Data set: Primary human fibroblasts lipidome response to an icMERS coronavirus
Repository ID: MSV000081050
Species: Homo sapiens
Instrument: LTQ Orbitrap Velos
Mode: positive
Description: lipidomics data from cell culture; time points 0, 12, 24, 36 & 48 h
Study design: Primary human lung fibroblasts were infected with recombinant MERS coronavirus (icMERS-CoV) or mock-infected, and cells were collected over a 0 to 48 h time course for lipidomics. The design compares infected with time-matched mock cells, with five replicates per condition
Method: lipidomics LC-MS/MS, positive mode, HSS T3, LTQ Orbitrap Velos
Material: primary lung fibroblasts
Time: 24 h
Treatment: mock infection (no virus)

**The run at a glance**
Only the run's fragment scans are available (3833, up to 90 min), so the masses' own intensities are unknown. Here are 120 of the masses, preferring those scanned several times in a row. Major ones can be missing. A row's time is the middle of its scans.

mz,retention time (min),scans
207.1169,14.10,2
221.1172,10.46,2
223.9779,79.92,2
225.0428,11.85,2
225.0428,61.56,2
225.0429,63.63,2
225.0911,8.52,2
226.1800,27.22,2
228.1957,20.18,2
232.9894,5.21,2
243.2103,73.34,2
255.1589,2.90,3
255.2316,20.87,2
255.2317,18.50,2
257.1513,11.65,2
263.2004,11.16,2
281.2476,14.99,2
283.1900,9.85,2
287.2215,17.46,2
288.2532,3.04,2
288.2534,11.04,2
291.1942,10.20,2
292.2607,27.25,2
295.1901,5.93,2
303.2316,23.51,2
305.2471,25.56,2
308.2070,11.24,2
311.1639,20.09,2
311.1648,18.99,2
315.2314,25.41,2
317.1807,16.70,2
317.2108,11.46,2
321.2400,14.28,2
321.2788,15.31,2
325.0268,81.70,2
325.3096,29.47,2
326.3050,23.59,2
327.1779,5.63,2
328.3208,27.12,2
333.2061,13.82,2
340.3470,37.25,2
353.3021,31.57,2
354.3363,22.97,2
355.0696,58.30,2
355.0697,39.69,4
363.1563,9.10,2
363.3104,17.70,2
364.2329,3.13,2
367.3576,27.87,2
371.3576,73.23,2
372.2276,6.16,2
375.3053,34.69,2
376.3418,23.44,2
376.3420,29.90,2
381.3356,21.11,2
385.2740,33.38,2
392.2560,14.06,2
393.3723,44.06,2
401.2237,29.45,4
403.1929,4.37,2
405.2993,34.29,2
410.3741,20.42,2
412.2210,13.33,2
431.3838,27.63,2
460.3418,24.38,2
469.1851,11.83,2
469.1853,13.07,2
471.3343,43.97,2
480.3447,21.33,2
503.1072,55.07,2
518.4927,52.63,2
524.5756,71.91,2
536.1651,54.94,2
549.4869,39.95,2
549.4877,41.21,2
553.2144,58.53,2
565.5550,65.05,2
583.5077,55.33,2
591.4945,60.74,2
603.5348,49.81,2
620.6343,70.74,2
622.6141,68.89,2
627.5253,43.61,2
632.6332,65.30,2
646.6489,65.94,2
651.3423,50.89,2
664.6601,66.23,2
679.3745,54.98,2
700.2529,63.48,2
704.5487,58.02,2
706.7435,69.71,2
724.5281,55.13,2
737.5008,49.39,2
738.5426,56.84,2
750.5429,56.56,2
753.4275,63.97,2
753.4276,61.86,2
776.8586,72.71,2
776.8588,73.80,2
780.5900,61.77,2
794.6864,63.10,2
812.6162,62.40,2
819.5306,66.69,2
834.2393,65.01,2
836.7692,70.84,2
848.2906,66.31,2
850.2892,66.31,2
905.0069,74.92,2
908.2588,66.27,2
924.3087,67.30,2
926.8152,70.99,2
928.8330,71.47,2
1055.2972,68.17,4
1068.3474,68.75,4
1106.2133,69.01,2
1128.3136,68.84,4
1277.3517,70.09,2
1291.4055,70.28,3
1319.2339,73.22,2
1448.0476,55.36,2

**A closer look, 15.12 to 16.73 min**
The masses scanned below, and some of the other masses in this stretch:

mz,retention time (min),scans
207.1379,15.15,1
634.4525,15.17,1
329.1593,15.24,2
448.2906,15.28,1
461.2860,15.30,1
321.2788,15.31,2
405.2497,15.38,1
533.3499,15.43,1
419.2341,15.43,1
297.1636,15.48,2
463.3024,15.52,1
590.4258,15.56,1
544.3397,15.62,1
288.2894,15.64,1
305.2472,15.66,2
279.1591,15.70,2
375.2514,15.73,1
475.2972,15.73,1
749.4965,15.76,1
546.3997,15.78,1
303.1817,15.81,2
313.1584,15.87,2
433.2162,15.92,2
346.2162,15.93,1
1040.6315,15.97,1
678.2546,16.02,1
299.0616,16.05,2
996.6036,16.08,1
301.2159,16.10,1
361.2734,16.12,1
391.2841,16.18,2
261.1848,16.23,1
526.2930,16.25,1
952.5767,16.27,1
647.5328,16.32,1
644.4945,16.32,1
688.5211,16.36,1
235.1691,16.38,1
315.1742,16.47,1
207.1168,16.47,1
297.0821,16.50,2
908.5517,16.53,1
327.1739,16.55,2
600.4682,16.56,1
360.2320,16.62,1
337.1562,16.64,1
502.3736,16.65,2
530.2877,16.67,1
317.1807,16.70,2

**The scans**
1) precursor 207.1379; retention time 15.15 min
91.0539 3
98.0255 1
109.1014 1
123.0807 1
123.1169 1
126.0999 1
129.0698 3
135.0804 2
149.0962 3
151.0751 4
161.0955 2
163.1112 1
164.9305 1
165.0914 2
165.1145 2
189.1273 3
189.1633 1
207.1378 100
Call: The ion is C13H19O2+. Confidence 1.00.
Assigned peaks:
  207.1378 C13H19O2+ (precursor)
  189.1273 C13H17O+ (H2O lost)
  165.0914 C10H13O2+ (C3H6 lost)
  163.1112 C11H15O+ (C2H4O lost)
  161.0955 C11H13O+ (C2H6O lost)
  151.0751 C9H11O2+ (C4H8 lost)
  149.0962 C10H13O+ (C3H6O lost)
  135.0804 C9H11O+ (C4H8O lost)
  129.0698 C10H9+
  123.1169 C9H15+ (C4H4O2 lost)
  123.0807 C8H11O+ (C5H8O lost)
  109.1014 C8H13+ (C5H6O2 lost)
  91.0539 C7H7+

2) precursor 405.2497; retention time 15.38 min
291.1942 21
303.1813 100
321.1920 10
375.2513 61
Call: Tentative formulas, best first: C21H33N4O4+ 0.36. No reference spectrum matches.

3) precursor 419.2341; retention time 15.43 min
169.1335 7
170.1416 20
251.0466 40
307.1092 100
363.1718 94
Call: Likely formula C24H35O4P ([M+H]+, ion C24H36O4P+). Confidence 0.94.
Assigned peaks:
  363.1718 C20H28O4P+ (C4H8 lost)
  307.1092 C16H20O4P+
  251.0466 C12H12O4P+
Possible structures for C24H35O4P [M+H]+ (probability):
  11% CC(C)(C)c1ccc(OP(=O)(O)Oc2ccccc2C(C)(C)C)c(C(C)(C)C)c1
  5% CC(C)(C)c1ccc(OP(=O)(O)Oc2ccc(C(C)(C)C)cc2C(C)(C)C)cc1 (in silico)
  84% none of these

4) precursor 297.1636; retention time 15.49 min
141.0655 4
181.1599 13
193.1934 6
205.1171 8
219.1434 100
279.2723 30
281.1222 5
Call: The ion is C23H21+. This scan alone may not settle the call. Much of the strong signal is not assigned to this ion.

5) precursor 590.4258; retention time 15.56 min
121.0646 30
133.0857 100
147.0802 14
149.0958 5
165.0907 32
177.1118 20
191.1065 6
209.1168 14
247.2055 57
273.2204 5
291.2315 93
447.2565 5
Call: Likely formula C31H56O9 ([M+NH4]+, ion C31H60NO9+). Confidence 0.98.
Assigned peaks:
  291.2315 C19H31O2+
  273.2204 C19H29O+
  247.2055 C17H27O+
  209.1168 C12H17O3+
  191.1065 C12H15O2+
  165.0907 C10H13O2+
  149.0958 C10H13O+
  147.0802 C10H11O+
  121.0646 C8H9O+
Possible structures for C31H56O9 [M+NH4]+ (probability):
  48% CCCCCCCCCc1ccc(OCCOCCOCCOCCOCCOCCOCCOCCO)cc1
  4% CCC(C)CCC(CC)c1ccc(OCCOCCOCCOCCOCCOCCOCCOCCO)cc1
  4% CCCCCCC(C)(C)c1ccc(OCCOCCOCCOCCOCCOCCOCCOCCO)cc1
  3% CCCCC(CCCC)c1ccc(OCCOCCOCCOCCOCCOCCOCCOCCO)cc1
  41% none of these

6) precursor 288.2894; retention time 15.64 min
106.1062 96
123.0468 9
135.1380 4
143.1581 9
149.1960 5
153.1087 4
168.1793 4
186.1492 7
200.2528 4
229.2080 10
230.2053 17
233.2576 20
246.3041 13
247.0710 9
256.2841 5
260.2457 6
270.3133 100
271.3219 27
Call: Ion formula probably C17H38NO2+. Much of the strong signal is not assigned to this ion.

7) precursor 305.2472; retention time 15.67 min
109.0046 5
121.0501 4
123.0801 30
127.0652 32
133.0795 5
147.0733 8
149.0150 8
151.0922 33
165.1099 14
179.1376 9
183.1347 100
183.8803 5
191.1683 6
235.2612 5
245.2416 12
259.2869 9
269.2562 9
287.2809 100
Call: Ion formula probably C20H33O2+. Much of the strong signal is not assigned to this ion.

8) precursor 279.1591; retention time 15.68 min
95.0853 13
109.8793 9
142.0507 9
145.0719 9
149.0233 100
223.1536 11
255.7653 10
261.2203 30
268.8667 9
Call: Likely formula C16H22O4 ([M+H]+, ion C16H23O4+). Confidence 0.93. Class: Benzene and substituted derivatives. This scan alone may not settle the call.
Assigned peaks:
  149.0233 C8H5O3+
  95.0853 C7H11+

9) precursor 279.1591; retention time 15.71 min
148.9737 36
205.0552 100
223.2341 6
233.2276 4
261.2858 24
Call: The ion is C16H23O4+. This scan alone may not settle the call. Much of the strong signal is not assigned to this ion.

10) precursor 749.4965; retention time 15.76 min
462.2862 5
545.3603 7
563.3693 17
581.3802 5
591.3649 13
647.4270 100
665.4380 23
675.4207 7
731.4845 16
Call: Mass differences fit H2O to 731.4845. Tentative formulas, best first: C44H70NaO8+ 0.51; C41H69N2O10+ 0.10. Top candidate: [M+Na]+ of C44H70O8. If C44H70NaO8+: fragments: 731.4845 C44H68NaO7+, 675.4207 C40H60NaO7+, 647.4270 C39H60NaO6+, 591.3649 C35H52NaO6+, 581.3802 C34H54NaO6+, 563.3693 C34H52NaO5+, 545.3603 C34H50NaO4+. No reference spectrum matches.

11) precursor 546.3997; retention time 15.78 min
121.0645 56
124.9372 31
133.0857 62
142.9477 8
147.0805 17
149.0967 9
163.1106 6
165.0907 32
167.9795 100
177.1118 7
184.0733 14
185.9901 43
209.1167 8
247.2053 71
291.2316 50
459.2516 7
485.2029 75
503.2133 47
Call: Likely formula C29H52O8 ([M+NH4]+, ion C29H56NO8+). Confidence 0.98.
Assigned peaks:
  291.2316 C19H31O2+
  247.2053 C17H27O+
  209.1167 C12H17O3+
  165.0907 C10H13O2+
  149.0967 C10H13O+
  147.0805 C10H11O+
  121.0645 C8H9O+
Possible structures for C29H52O8 [M+NH4]+ (probability):
  44% CCCCCCCCCc1ccc(OCCOCCOCCOCCOCCOCCOCCO)cc1
  7% CCCCCCCCCc1ccccc1OCCOCCOCCOCCOCCOCCOCCO
  49% none of these

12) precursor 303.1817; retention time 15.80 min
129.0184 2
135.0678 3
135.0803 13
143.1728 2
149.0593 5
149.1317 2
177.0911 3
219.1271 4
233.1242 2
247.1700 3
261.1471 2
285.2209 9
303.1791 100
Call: Fragments with one fitting formula: 149.1317 C11H17+, 129.0184 C5H5O4+. No confident formula. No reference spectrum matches.

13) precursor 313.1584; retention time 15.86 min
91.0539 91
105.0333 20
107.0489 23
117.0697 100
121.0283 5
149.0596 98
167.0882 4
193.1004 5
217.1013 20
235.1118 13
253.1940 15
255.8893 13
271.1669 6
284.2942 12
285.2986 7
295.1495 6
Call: Ion formula probably C23H21O+. The call may need more than this one scan. Confidence 0.52.
Assigned peaks:
  235.1118 C17H15O+ (C6H6 lost)
  217.1013 C17H13+ (C6H8O lost)
  193.1004 C15H13+
  117.0697 C9H9+
  107.0489 C7H7O+
  105.0333 C7H5O+
  91.0539 C7H7+

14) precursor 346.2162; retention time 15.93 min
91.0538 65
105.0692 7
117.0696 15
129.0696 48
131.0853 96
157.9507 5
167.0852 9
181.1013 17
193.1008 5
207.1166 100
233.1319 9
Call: Ion formula probably C24H28NO+. Confidence 0.82.
Assigned peaks:
  233.1319 C18H17+
  207.1166 C16H15+
  193.1008 C15H13+
  181.1013 C14H13+
  167.0852 C13H11+
  131.0853 C10H11+
  129.0696 C10H9+
  117.0696 C9H9+
  105.0692 C8H9+
  91.0538 C7H7+

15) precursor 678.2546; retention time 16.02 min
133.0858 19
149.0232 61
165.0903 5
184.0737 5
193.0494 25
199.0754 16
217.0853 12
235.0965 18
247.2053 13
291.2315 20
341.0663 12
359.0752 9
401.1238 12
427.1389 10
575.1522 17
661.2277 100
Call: Likely formula C36H36O12 ([M+NH4]+, ion C36H40NO12+). Confidence 0.71.
Assigned peaks:
  661.2277 C36H37O12+ (NH3 lost)
  575.1522 C31H27O11+
  427.1389 C23H23O8+
  401.1238 C21H21O8+
  359.0752 C18H15O8+
  341.0663 C18H13O7+
  291.2315 C19H31O2+
  247.2053 C17H27O+
  235.0965 C13H15O4+
  217.0853 C13H13O3+
  199.0754 C13H11O2+
  193.0494 C10H9O4+
  165.0903 C10H13O2+
  149.0232 C8H5O3+
  133.0858 C6H13O3+
Possible structures for C36H36O12 [M+NH4]+ (probability):
  6% CC1(C)COC(=O)c2ccc(cc2)C(=O)OCCOC(=O)c2ccc(cc2)C(=O)OCC(C)(C)COC(=O)c2ccc(cc2)C(=O)OC1 (in silico)
  5% CC1(C)COC(=O)c2cccc(c2)C(=O)OCCOC(=O)c2cccc(c2)C(=O)OCC(C)(C)COC(=O)c2cccc(c2)C(=O)OC1 (in silico)
  89% none of these

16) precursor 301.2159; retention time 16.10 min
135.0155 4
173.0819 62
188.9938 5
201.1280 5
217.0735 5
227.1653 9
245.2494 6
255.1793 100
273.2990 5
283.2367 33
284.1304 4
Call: The ion is C20H29O2+. This scan alone may not settle the call. Much of the strong signal is not assigned to this ion.

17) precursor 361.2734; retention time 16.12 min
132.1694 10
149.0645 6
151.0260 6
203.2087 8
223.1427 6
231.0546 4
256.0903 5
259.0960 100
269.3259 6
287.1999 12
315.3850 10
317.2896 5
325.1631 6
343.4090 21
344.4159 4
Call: Ion formula probably C23H37O3+. Much of the strong signal is not assigned to this ion.

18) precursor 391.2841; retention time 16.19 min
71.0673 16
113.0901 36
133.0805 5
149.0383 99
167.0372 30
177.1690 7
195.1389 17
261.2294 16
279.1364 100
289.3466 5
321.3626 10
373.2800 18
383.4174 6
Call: Ion formula probably C24H39O4+. Much of the strong signal is not assigned to this ion.

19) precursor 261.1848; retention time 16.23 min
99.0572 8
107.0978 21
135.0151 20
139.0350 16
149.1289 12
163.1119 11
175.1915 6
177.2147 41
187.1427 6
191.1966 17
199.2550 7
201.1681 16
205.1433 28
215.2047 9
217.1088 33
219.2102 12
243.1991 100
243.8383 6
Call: The ion is C17H25O2+. This scan alone may not settle the call. Much of the strong signal is not assigned to this ion.

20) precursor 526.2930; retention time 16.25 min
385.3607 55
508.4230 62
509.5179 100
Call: Ion formula probably C30H36N7O2+. This scan alone may not settle the call. Much of the strong signal is not assigned to this ion.

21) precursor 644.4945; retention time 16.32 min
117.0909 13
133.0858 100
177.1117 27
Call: Tentatively CCCCCCCCCCCCOCCOCCOCCOCCOCCOCCOCCOCCOCCOCCO or a related isomer (C32H66O11, [M+NH4]+). Confidence 0.52.
Assigned peaks:
  177.1117 C8H17O4+
  133.0858 C6H13O3+
  117.0909 C6H13O2+
Possible structures for C32H66O11 [M+NH4]+ (probability):
  39% CCCCCCCCCCCCOCCOCCOCCOCCOCCOCCOCCOCCOCCOCCO
  61% none of these

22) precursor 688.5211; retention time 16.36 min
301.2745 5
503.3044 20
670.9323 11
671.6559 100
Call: The ion is C34H74NO12+. This scan alone may not settle the call. Much of the strong signal is not assigned to this ion.

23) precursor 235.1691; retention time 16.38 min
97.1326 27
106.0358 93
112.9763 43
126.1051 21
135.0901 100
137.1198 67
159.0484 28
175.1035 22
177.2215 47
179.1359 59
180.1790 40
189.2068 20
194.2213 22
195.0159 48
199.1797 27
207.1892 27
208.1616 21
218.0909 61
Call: Ion formula probably C15H23O2+. Much of the strong signal is not assigned to this ion.

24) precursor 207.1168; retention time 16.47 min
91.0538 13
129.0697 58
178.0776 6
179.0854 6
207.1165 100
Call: The ion is C16H15+. Confidence 1.00.
Assigned peaks:
  207.1165 C16H15+ (precursor)
  179.0854 C14H11+ (C2H4 lost)
  178.0776 C14H10+•
  129.0697 C10H9+ (C6H6 lost)
  91.0538 C7H7+

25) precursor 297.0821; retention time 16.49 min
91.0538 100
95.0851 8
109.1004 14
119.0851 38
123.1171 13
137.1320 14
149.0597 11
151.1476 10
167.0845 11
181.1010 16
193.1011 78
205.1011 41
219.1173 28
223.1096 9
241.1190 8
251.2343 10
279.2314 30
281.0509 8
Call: Fragments with one fitting formula: 119.0851 C9H11+, 95.0851 C7H11+, 91.0538 C7H7+. No confident formula. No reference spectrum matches.

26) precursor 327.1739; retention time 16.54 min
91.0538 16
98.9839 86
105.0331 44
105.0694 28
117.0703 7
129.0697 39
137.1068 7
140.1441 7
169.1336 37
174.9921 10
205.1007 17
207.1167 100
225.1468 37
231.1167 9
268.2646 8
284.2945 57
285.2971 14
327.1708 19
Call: Ion formula probably C24H23O+. Confidence 0.51.
Assigned peaks:
  327.1708 C24H23O+ (precursor)
  231.1167 C18H15+ (C6H8O lost)
  207.1167 C16H15+
  205.1007 C16H13+
  129.0697 C10H9+
  117.0703 C9H9+
  105.0694 C8H9+
  105.0331 C7H5O+
  91.0538 C7H7+
Possible structures for C24H22O [M+H]+ (probability):
  7% O=C(CC(CC=Cc1ccccc1)c1ccccc1)c1ccccc1 (in silico)
  6% 1,3,4-triphenylhex-5-en-1-one, C=CC(c1ccccc1)C(CC(=O)c1ccccc1)c1ccccc1
  3% CC(=CC(CC(=O)c1ccccc1)c1ccccc1)c1ccccc1 (in silico)
  84% none of these

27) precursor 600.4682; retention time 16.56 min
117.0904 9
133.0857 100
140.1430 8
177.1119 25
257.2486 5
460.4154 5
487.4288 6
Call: [M+NH4]+ of C30H62O10; probably Polidocanol, CCCCCCCCCCCCOCCOCCOCCOCCOCCOCCOCCOCCOCCO or a near isomer. Confidence 0.88.
Assigned peaks:
  177.1119 C8H17O4+
  133.0857 C6H13O3+
  117.0904 C6H13O2+

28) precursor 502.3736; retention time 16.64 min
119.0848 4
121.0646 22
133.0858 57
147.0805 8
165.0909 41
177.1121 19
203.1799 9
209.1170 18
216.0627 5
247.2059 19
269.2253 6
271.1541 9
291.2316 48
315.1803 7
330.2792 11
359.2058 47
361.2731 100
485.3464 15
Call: The ion is C27H52NO7+. Confidence 0.95.
Assigned peaks:
  485.3464 C27H49O7+ (NH3 lost)
  359.2058 C18H31O7+
  315.1803 C16H27O6+
  271.1541 C14H23O5+
  269.2253 C20H29+
  247.2059 C17H27O+
  209.1170 C12H17O3+
  203.1799 C15H23+
  165.0909 C10H13O2+
  147.0805 C10H11O+
  121.0646 C8H9O+
  119.0848 C9H11+

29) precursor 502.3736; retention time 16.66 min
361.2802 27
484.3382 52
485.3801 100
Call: The ion is C27H52NO7+. This scan alone may not settle the call. Much of the strong signal is not assigned to this ion.

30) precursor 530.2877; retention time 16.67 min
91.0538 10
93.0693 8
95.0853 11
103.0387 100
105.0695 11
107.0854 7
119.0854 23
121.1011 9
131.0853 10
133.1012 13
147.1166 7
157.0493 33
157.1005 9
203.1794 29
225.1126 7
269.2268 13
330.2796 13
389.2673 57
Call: Likely formula C26H44NO8P ([M+H]+, ion C26H45NO8P+). Confidence 0.98. Class: Glycerophospholipids.
Assigned peaks:
  389.2673 C24H37O4+
  330.2796 C22H36NO+
  269.2268 C20H29+
  225.1126 C12H17O4+
  203.1794 C15H23+
  157.1005 C12H13+
  157.0493 C7H9O4+
  147.1166 C11H15+
  133.1012 C10H13+
  131.0853 C10H11+
  121.1011 C9H13+
  119.0854 C9H11+
  107.0854 C8H11+
  105.0695 C8H9+
  103.0387 C4H7O3+
  95.0853 C7H11+
  93.0693 C7H9+
  91.0538 C7H7+
Possible structures for C26H44NO8P [M+H]+ (probability):
  7% CCCCCC=CCC=CCC=CCC=CCCCC(=O)OCC(COP(=O)(O)OCCN)OC=O (in silico)
  6% CCCCCC=CCC=CCC=CCC=CCCCC(=O)OC(COC=O)COP(=O)(O)OCCN (in silico)
  87% none of these

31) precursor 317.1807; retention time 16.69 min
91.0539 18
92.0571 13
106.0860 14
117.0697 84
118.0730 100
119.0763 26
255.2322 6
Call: Fragments with one fitting formula: 117.0697 C9H9+, 106.0860 C4H12NO2+, 91.0539 C7H7+. No confident formula. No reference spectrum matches.

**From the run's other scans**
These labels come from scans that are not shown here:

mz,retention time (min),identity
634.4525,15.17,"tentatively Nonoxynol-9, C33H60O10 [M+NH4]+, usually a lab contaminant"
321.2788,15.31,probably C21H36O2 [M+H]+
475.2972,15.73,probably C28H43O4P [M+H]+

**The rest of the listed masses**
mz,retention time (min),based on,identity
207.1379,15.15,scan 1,C13H19O2+
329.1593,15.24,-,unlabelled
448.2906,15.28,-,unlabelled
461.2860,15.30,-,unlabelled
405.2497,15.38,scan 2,unlabelled
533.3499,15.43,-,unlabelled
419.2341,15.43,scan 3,probably C24H35O4P [M+H]+
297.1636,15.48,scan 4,probably C23H21+ (the spectrum may be mixed)
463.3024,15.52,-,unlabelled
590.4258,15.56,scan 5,probably C31H56O9 [M+NH4]+
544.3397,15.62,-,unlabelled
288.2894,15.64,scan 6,tentatively C17H38NO2+ (the spectrum may be mixed)
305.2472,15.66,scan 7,tentatively C20H33O2+ (the spectrum may be mixed)
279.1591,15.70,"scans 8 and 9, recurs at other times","probably C16H22O4 [M+H]+ (perhaps background, or a peak's tail)"
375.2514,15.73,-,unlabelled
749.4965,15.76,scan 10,unlabelled
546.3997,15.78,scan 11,probably C29H52O8 [M+NH4]+
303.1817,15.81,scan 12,unlabelled
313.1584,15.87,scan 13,tentatively C23H21O+
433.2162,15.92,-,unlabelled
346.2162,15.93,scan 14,tentatively C24H28NO+
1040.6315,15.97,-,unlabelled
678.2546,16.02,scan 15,probably C36H36O12 [M+NH4]+
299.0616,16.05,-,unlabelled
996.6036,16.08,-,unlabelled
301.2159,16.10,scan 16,probably C20H29O2+ (the spectrum may be mixed)
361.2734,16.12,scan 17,tentatively C23H37O3+ (the spectrum may be mixed)
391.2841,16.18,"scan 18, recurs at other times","tentatively C24H39O4+ (the spectrum may be mixed) (perhaps background, or a peak's tail)"
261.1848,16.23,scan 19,probably C17H25O2+ (the spectrum may be mixed)
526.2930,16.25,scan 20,tentatively C30H36N7O2+ (the spectrum may be mixed)
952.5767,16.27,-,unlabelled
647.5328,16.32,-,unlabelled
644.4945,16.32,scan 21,"tentatively CCCCCCCCCCCCOCCOCCOCCOCCOCCOCCOCCOCCOCCOCCO or an isomer, C32H66O11 [M+NH4]+, usually a lab contaminant"
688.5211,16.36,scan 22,"probably C34H74NO12+ (the spectrum may be mixed), in a PEG-type series, so probably a contaminant"
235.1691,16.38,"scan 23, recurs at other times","tentatively C15H23O2+ (the spectrum may be mixed) (perhaps background, or a peak's tail)"
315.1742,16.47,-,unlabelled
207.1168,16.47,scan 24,C16H15+
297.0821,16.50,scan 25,unlabelled
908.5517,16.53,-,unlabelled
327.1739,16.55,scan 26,tentatively C24H23O+
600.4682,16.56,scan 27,"likely Polidocanol or an isomer, C30H62O10 [M+NH4]+, usually a lab contaminant"
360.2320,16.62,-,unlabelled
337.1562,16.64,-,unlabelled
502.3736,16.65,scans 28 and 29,C27H52NO7+
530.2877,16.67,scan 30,probably C26H44NO8P [M+H]+
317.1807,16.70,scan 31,unlabelled